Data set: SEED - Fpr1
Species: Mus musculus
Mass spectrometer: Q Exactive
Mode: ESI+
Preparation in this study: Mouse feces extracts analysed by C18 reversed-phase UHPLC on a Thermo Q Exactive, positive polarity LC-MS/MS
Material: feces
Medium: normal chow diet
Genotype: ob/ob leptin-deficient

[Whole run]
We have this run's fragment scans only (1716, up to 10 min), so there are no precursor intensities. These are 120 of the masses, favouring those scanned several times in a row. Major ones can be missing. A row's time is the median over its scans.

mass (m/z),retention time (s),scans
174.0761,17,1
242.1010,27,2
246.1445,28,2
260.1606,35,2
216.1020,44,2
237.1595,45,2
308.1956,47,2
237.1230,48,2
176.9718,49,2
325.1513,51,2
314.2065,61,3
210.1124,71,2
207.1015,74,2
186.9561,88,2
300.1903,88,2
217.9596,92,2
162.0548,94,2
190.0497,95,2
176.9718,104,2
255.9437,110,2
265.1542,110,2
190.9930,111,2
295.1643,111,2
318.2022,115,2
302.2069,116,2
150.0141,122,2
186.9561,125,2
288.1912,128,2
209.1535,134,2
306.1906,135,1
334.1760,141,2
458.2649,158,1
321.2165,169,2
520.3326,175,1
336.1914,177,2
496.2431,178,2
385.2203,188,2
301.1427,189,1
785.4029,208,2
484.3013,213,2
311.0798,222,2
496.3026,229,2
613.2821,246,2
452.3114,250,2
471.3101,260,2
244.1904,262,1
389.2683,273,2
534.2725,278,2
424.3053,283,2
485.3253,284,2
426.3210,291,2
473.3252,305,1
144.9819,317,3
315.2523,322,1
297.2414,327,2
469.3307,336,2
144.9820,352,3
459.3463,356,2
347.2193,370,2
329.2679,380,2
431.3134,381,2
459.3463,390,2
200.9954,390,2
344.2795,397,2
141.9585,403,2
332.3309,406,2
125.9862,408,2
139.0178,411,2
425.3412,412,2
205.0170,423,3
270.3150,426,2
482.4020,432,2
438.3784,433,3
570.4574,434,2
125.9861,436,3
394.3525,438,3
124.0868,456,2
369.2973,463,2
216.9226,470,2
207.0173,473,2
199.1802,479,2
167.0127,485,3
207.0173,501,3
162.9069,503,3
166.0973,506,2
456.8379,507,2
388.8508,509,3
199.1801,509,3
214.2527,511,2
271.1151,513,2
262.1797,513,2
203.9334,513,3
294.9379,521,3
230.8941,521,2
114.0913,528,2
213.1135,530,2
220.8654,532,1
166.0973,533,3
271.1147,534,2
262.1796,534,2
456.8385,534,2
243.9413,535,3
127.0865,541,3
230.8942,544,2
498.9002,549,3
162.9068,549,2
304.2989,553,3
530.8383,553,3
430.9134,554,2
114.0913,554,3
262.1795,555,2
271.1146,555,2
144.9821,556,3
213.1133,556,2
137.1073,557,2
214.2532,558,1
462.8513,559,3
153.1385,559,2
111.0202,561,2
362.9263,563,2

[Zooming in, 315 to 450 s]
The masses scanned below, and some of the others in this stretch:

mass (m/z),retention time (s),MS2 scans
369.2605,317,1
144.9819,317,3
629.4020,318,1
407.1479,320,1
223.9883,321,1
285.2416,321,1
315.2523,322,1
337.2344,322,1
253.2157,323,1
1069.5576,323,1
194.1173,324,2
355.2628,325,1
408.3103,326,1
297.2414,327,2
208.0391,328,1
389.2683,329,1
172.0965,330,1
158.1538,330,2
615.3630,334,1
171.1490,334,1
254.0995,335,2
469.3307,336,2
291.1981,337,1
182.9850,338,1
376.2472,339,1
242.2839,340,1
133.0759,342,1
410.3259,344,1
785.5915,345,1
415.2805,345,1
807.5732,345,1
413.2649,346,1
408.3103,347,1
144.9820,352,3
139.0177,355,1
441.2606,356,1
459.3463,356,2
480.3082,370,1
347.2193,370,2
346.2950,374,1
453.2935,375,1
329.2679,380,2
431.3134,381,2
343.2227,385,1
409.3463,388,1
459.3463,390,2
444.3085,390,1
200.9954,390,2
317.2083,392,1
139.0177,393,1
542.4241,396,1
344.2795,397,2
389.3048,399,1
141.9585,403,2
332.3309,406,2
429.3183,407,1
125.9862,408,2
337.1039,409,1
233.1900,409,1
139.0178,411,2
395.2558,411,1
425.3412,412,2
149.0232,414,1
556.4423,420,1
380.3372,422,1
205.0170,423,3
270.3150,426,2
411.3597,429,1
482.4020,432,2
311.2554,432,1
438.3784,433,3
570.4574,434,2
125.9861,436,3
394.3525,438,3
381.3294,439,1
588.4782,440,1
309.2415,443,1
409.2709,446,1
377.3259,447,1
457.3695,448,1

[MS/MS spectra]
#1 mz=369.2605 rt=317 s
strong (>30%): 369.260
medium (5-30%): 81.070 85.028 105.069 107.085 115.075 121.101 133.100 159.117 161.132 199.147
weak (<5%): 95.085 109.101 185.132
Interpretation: Likely formula C19H38O5 ([M+Na]+, ion C19H38NaO5+). Class: Fatty Acyls. Another ion of the same compound would help confirm this.
Peak assignments: 81.070: C6H9+; 85.028: C4H5O2+; 95.085: C7H11+; 105.069: C8H9+; 107.085: C8H11+; 109.101: C8H13+; 115.075: C6H11O2+; 121.101: C9H13+; 133.100: C10H13+; 159.117: C12H15+; 161.132: C12H17+; 185.132: C14H17+; 369.260: C19H38NaO5+ (precursor)

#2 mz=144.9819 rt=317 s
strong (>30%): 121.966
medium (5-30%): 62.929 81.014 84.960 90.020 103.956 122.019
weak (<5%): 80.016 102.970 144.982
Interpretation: Reads as inorganic or metal-containing ion.

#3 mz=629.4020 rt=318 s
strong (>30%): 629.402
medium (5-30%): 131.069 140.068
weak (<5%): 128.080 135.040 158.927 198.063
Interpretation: The ion is C35H58NaO8+. Another ion of the same compound would help confirm this.

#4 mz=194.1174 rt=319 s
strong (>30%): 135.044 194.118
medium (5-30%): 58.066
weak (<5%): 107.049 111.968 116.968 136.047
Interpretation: [M]+ of C11H16NO2; best candidate, uncertain: (4-carboxyphenyl)methyl-trimethylazanium, C[N+](C)(C)Cc1ccc(C(=O)O)cc1.
Structure candidates for C11H16NO2 [M]+, most likely first: 58% (4-carboxyphenyl)methyl-trimethylazanium, C[N+](C)(C)Cc1ccc(C(=O)O)cc1; 6% (3-carboxyphenyl)methyl-trimethylazanium, C[N+](C)(C)Cc1cccc(C(=O)O)c1; 36% other
Peak assignments: 58.066: C3H8N+ loss of C8H8O2; 107.049: C7H7O+ loss of C4H9NO; 135.044: C8H7O2+ loss of C3H9N; 194.118: C11H16NO2+ (precursor)

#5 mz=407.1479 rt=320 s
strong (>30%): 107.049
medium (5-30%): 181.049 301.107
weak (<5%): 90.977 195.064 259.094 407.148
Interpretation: Likely formula C24H22O6 ([M+H]+, ion C24H23O6+).
Peak assignments: 107.049: C7H7O+; 181.049: C9H9O4+; 301.107: C17H17O5+ loss of C7H6O; 407.148: C24H23O6+ (precursor)

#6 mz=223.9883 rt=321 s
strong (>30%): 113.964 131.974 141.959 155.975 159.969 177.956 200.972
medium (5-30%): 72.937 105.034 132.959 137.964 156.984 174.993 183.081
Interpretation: Reads as inorganic or metal-containing ion.

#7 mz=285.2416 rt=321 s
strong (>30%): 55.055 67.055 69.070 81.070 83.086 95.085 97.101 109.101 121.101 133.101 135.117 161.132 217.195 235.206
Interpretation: The ion is C17H33O3+. Class: Fatty Acyls.
Peak assignments: 55.055: C4H7+; 67.055: C5H7+; 69.070: C5H9+; 81.070: C6H9+; 83.086: C6H11+; 95.085: C7H11+ loss of C10H22O3; 97.101: C7H13+ loss of C10H20O3; 109.101: C8H13+ loss of C9H20O3; 121.101: C9H13+; 133.101: C10H13+; 135.117: C10H15+; 217.195: C16H25+; 235.206: C16H27O+

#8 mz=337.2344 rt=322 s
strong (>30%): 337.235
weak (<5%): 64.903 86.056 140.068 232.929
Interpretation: The ion is C18H34NaO4+. Another ion of the same compound would help confirm this.

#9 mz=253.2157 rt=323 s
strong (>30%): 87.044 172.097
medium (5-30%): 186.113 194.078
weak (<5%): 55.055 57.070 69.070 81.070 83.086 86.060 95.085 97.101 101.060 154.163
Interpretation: The ion is C16H29O2+. This scan alone may not settle the call. Some main peaks are unassigned, so the spectrum may be mixed.

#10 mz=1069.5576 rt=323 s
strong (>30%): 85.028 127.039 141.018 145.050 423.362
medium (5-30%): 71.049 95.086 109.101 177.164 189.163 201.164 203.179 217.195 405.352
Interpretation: Likely Soyasaponin bg, CC1=C(O)C(=O)CC(OC2CC(C)(C)CC3C4=CCC5C6(C)CCC(OC7OC(C(=O)O)C(O)C(O)C7OC7OC(CO)C(O)C(O)C7OC7OC(C)C(O)C(O)C7O)C(C)(CO)C6CCC5(C)C4(C)CCC23C)O1 or a close isomer (C54H84O21, [M+H]+).
Structure candidates, most likely first: 21% Soyasaponin bg, CC1=C(O)C(=O)CC(OC2CC(C)(C)CC3C4=CCC5C6(C)CCC(OC7OC(C(=O)O)C(O)C(O)C7OC7OC(CO)C(O)C(O)C7OC7OC(C)C(O)C(O)C7O)C(C)(CO)C6CCC5(C)C4(C)CCC23C)O1 as [M+H]+; 3% Primulic acid, CC1OC(OC2C(OC3CCC4(C)C(CCC5(C)C4CC=C4C6CC(C)(C)CCC6(CO)C(O)CC45C)C3(C)C)OC(C(=O)O)C(OC3OC(COC4OC(CO)C(O)C(O)C4O)C(O)C(O)C3O)C2O)C(O)C(O)C1O as [M+H-2H2O]+; 76% other
Peak assignments: 71.049: C4H7O+; 85.028: C4H5O2+; 95.086: C7H11+; 109.101: C8H13+; 127.039: C6H7O3+; 141.018: C6H5O4+; 145.050: C6H9O4+; 177.164: C13H21+; 189.163: C14H21+; 201.164: C15H21+; 203.179: C15H23+; 217.195: C16H25+; 405.352: C30H45+; 423.362: C30H47O+

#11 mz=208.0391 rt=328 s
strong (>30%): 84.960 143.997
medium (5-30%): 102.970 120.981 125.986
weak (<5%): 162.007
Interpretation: Likely calcium adduct ion: CaC7H10N3O2+.

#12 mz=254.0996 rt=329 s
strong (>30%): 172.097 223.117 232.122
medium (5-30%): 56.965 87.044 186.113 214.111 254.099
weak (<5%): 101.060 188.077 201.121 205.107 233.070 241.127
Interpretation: Best ion formula, uncertain: C10H17NNaO5+. This scan alone may not settle the call. Some main peaks are unassigned, so the spectrum may be mixed.

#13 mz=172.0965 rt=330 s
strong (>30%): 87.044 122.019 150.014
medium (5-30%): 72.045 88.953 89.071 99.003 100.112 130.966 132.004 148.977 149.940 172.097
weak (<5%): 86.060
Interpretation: Best ion formula, uncertain: C8H14NO3+. Some main peaks are unassigned, so the spectrum may be mixed.

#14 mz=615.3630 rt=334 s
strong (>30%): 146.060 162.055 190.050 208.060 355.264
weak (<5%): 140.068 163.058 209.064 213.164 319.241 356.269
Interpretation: Best ion formula, uncertain: C34H51N2O8+.
Peak assignments: 146.060: C9H8NO+; 162.055: C9H8NO2+; 190.050: C10H8NO3+; 208.060: C10H10NO4+; 355.264: C24H35O2+

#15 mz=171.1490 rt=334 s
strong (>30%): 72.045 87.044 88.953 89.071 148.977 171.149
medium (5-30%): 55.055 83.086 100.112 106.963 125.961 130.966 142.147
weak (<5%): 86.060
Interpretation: Likely formula C9H18N2O ([M+H]+, ion C9H19N2O+). Some main peaks are unassigned, so the spectrum may be mixed.

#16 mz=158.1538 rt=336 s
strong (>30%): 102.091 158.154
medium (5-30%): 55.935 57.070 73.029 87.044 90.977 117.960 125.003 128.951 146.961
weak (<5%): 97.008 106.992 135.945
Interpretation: Likely formula C9H19NO ([M+H]+, ion C9H20NO+).

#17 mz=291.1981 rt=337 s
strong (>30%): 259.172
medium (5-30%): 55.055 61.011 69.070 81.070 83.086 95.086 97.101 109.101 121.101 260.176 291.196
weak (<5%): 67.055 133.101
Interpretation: Ranked ion formulas (unconfirmed): C15H31O3S+ 0.34. Neutral losses: CH4O to 259.172. By mass alone: 97.101 C7H13+, 83.086 C6H11+, 81.070 C6H9+, 69.070 C5H9+, 55.055 C4H7+.

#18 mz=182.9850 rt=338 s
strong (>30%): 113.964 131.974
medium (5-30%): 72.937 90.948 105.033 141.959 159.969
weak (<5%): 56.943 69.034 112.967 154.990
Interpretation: Reads as inorganic or metal-containing ion.

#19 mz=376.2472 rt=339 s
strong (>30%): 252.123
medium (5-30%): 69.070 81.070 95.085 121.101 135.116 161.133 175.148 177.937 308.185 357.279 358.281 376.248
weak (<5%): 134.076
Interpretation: The ion is C22H34NO4+. This scan alone may not settle the call.
Peak assignments: 69.070: C5H9+; 81.070: C6H9+; 95.085: C7H11+; 121.101: C9H13+; 135.116: C10H15+; 161.133: C12H17+; 175.148: C13H19+; 252.123: C13H18NO4+ loss of C9H16; 308.185: C17H26NO4+ loss of C5H8; 376.248: C22H34NO4+ (precursor)

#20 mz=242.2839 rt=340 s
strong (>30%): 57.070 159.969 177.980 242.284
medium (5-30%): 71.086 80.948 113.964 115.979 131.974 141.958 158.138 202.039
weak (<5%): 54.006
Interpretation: The ion is C16H36N+.

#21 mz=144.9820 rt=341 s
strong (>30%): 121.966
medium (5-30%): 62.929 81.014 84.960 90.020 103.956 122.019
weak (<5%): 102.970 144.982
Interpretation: Reads as inorganic or metal-containing ion.

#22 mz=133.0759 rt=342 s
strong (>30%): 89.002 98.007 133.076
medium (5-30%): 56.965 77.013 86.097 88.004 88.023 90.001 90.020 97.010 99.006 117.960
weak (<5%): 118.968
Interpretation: Best ion formula, uncertain: C8H9N2+. Another ion of the same compound would help confirm this. Some main peaks are unassigned, so the spectrum may be mixed.

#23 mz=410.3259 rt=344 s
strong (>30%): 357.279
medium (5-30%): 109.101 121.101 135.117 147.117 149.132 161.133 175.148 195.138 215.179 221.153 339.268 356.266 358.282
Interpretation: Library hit: Deoxycholic acid; C24H40O4; [M+NH4]+; CC(CCC(=O)O)C1CCC2C3CCC4CC(O)CCC4(C)C3CC(O)C12C. The isomer ChenoDeoxyCholic acid (CC(CCC(=O)O)C1CCC2C3C(O)CC4CC(O)CCC4(C)C3CCC12C) fits about as well.
Peak assignments: 109.101: C8H13+; 121.101: C9H13+; 135.117: C10H15+; 147.117: C11H15+; 149.132: C11H17+; 161.133: C12H17+; 175.148: C13H19+; 195.138: C12H19O2+; 215.179: C16H23+; 221.153: C14H21O2+ loss of C10H23NO2; 339.268: C24H35O+; 357.279: C24H37O2+ loss of 2 H2O + NH3

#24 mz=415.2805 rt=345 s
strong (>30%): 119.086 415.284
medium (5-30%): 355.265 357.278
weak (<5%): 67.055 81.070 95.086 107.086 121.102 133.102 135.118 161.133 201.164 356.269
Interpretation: Comes out with scan 23, and the two masses fit one molecule, C24H40O4, as [M+NH4]+ there and [M+Na]+ here. [M+Na]+ of C24H40O4; best candidate, uncertain: Deoxycholic acid, CC(CCC(=O)O)C1CCC2C3CCC4CC(O)CCC4(C)C3CC(O)C12C.
Structure candidates for C24H40O4 [M+Na]+, most likely first: 63% Deoxycholic acid, CC(CCC(=O)O)C1CCC2C3CCC4CC(O)CCC4(C)C3CC(O)C12C; 37% other
Peak assignments: 67.055: C5H7+; 81.070: C6H9+; 95.086: C7H11+; 107.086: C8H11+; 119.086: C9H11+; 121.102: C9H13+; 133.102: C10H13+; 135.118: C10H15+; 161.133: C12H17+; 201.164: C15H21+; 355.265: C24H35O2+; 415.284: C24H40NaO4+ (precursor)

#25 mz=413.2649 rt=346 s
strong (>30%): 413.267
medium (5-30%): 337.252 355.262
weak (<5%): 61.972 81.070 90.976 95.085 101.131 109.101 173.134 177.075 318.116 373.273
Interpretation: [M+Na]+ of C24H38O4; a weak lead is 12-Ketolithocholic acid, CC(CCC(=O)O)C1CCC2C3CCC4CC(O)CCC4(C)C3CC(=O)C12C or something close to it. Class: Steroids and steroid derivatives.
Structure candidates for C24H38O4 [M+Na]+, most likely first: 33% 12-Ketolithocholic acid, CC(CCC(=O)O)C1CCC2C3CCC4CC(O)CCC4(C)C3CC(=O)C12C; 24% 3a,7k-chenodeoxy-cholic-acid, CC(CCC(=O)O)C1CCC2C3C(=O)CC4CC(O)CCC4(C)C3CCC12C; 5% 7beta-Hydroxy-12-oxo-5beta-cholan-24-oic Acid, CC(CCC(=O)O)C1CCC2C3C(O)CC4CCCCC4(C)C3CC(=O)C12C; 5% 12alpha-hydroxy-3-oxo-5beta-cholan-24-oate, CC(CCC(=O)O)C1CCC2C3CCC4CC(=O)CCC4(C)C3CC(O)C12C; 33% other
Peak assignments: 81.070: C6H9+; 95.085: C7H11+; 109.101: C8H13+; 337.252: C24H33O+; 413.267: C24H38NaO4+ (precursor)

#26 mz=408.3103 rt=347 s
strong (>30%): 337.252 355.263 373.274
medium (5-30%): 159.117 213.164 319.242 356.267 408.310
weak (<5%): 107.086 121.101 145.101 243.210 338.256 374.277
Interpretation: Comes out with scan 25, and the two masses fit one molecule, C24H38O4, as [M+Na]+ there and [M+NH4]+ here. Going by this scan only: [M+NH4]+ of C24H38O4; a weak lead is 7alpha-hydroxy-3-oxo-5beta-cholan-24-oate, CC(CCC(=O)O)C1CCC2C3C(O)CC4CC(=O)CCC4(C)C3CCC12C or something close to it. Class: Steroids and steroid derivatives.
Peak assignments: 159.117: C12H15+; 213.164: C16H21+; 243.210: C18H27+ loss of C6H15NO4; 319.242: C24H31+; 337.252: C24H33O+; 355.263: C24H35O2+ loss of 2 H2O + NH3; 373.274: C24H37O3+ loss of H2O + NH3; 408.310: C24H42NO4+ (precursor)

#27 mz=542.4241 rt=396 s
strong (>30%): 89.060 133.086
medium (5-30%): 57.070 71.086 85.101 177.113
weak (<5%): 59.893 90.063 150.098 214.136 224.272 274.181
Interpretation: [M+NH4]+ of C27H56O9; a weak lead is CCCCCCCCCCCOCCOCCOCCOCCOCCOCCOCCOCCO or something close to it. Class: Organooxygen compounds.
Peak assignments: 57.070: C4H9+; 71.086: C5H11+; 85.101: C6H13+; 89.060: C4H9O2+; 133.086: C6H13O3+; 177.113: C8H17O4+; 274.181: C17H24NO2+

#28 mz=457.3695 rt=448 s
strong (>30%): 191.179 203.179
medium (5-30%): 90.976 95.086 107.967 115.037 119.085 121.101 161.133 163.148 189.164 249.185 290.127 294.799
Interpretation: Ranked ion formulas (unconfirmed): C27H53O3S+ 0.13. By mass alone: 163.148 C12H19+, 161.133 C12H17+, 121.101 C9H13+, 119.085 C9H11+, 95.086 C7H11+.

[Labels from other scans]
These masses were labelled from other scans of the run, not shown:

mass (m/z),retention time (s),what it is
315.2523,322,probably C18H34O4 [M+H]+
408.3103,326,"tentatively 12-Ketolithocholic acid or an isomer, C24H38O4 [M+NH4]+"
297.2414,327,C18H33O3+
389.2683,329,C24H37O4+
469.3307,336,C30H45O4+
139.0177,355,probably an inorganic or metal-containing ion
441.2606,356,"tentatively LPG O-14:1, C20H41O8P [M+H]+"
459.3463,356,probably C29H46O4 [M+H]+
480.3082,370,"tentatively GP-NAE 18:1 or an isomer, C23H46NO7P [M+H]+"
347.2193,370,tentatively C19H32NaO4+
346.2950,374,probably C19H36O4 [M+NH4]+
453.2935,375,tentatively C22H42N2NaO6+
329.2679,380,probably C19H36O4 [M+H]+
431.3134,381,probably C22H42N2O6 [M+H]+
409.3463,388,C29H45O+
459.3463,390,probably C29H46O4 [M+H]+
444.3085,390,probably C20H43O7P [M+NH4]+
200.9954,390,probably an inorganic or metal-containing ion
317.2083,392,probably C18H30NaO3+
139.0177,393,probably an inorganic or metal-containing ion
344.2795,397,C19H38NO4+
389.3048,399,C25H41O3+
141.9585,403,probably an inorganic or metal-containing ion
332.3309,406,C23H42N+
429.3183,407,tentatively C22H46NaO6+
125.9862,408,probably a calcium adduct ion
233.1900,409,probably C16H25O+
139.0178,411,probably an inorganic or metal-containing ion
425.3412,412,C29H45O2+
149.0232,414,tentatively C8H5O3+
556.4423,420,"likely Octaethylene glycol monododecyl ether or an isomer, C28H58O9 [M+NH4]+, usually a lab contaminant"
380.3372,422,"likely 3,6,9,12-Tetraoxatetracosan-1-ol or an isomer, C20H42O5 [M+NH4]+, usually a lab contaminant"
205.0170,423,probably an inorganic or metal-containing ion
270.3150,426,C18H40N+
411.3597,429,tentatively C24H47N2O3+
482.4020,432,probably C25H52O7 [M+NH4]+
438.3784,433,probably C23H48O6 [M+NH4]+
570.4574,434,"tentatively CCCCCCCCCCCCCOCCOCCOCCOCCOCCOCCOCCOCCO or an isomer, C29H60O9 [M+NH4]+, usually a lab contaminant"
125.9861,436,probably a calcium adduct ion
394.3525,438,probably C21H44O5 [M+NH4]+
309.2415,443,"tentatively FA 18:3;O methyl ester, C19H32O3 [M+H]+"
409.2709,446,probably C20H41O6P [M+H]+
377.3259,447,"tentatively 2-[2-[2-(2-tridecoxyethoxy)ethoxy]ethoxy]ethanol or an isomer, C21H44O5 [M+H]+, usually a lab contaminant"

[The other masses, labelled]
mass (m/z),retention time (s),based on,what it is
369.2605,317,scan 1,probably C19H38O5 [M+Na]+
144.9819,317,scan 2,probably an inorganic or metal-containing ion
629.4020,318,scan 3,probably C35H58NaO8+
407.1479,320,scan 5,probably C24H22O6 [M+H]+
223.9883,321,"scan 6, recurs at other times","probably an inorganic or metal-containing ion (perhaps background, or a peak's tail)"
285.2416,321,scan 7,C17H33O3+
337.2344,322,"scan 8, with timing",probably [M+Na]+ of the molecule that gives 315.2523 (C18H34O4)
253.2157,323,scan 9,probably C16H29O2+ (the spectrum may be mixed)
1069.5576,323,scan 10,"likely Soyasaponin bg or an isomer, C54H84O21 [M+H]+"
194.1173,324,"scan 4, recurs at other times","tentatively (4-carboxyphenyl)methyl-trimethylazanium, C11H16NO2 [M]+, usually a lab contaminant (perhaps background, or a peak's tail)"
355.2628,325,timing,probably [M+H-2H2O]+ of the molecule that gives 408.3103 (tentatively 12-Ketolithocholic acid or an isomer)
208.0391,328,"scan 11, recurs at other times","probably a calcium adduct ion (perhaps background, or a peak's tail)"
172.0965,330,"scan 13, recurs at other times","tentatively C8H14NO3+ (the spectrum may be mixed) (perhaps background, or a peak's tail)"
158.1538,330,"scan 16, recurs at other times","probably C9H19NO [M+H]+ (perhaps background, or a peak's tail)"
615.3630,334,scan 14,tentatively C34H51N2O8+
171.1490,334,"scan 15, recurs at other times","probably C9H18N2O [M+H]+ (the spectrum may be mixed) (perhaps background, or a peak's tail)"
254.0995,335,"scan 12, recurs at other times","tentatively C10H17NNaO5+ (the spectrum may be mixed) (perhaps background, or a peak's tail)"
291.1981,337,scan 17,unknown
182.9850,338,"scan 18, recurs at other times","probably an inorganic or metal-containing ion (perhaps background, or a peak's tail)"
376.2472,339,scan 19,probably C22H34NO4+
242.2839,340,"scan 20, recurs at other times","probably C16H36N+ (perhaps background, or a peak's tail)"
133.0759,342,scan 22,tentatively C8H9N2+ (the spectrum may be mixed)
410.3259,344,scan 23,"putatively Deoxycholic acid or an isomer, C24H40O4 [M+NH4]+"
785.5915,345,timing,probably [2M+H]+ of the molecule that gives 410.3259 (putatively Deoxycholic acid or an isomer)
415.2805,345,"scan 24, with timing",probably [M+Na]+ of the molecule that gives 410.3259 (putatively Deoxycholic acid or an isomer)
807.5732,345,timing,probably [2M+Na]+ of the molecule that gives 410.3259 (putatively Deoxycholic acid or an isomer)
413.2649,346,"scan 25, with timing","tentatively 12-Ketolithocholic acid or an isomer, C24H38O4 [M+Na]+, though it may just be [M+Na]+ of the molecule that gives 408.3103 (tentatively 7alpha-hydroxy-3-oxo-5beta-cholan-24-oate or an isomer)"
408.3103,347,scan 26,"tentatively 7alpha-hydroxy-3-oxo-5beta-cholan-24-oate or an isomer, C24H38O4 [M+NH4]+"
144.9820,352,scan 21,probably an inorganic or metal-containing ion
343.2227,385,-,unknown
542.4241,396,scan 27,"tentatively CCCCCCCCCCCOCCOCCOCCOCCOCCOCCOCCOCCO or an isomer, C27H56O9 [M+NH4]+, usually a lab contaminant"
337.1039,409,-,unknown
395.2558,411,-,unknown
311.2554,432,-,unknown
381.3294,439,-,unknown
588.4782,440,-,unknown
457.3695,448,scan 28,unknown

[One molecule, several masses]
- At 322 s, 2 masses probably come from one molecule, C18H34O4: 315.2523 [M+H]+ and 337.2344 [M+Na]+.
- At 326 s, 2 masses probably come from one molecule, tentatively 12-Ketolithocholic acid or an isomer (C24H38O4): 408.3103 [M+NH4]+ and 355.2628 [M+H-2H2O]+.
- At 344 s, 4 masses probably come from one molecule, putatively Deoxycholic acid or an isomer (C24H40O4): 410.3259 [M+NH4]+, 415.2805 [M+Na]+, 785.5915 [2M+H]+ and 807.5732 [2M+Na]+.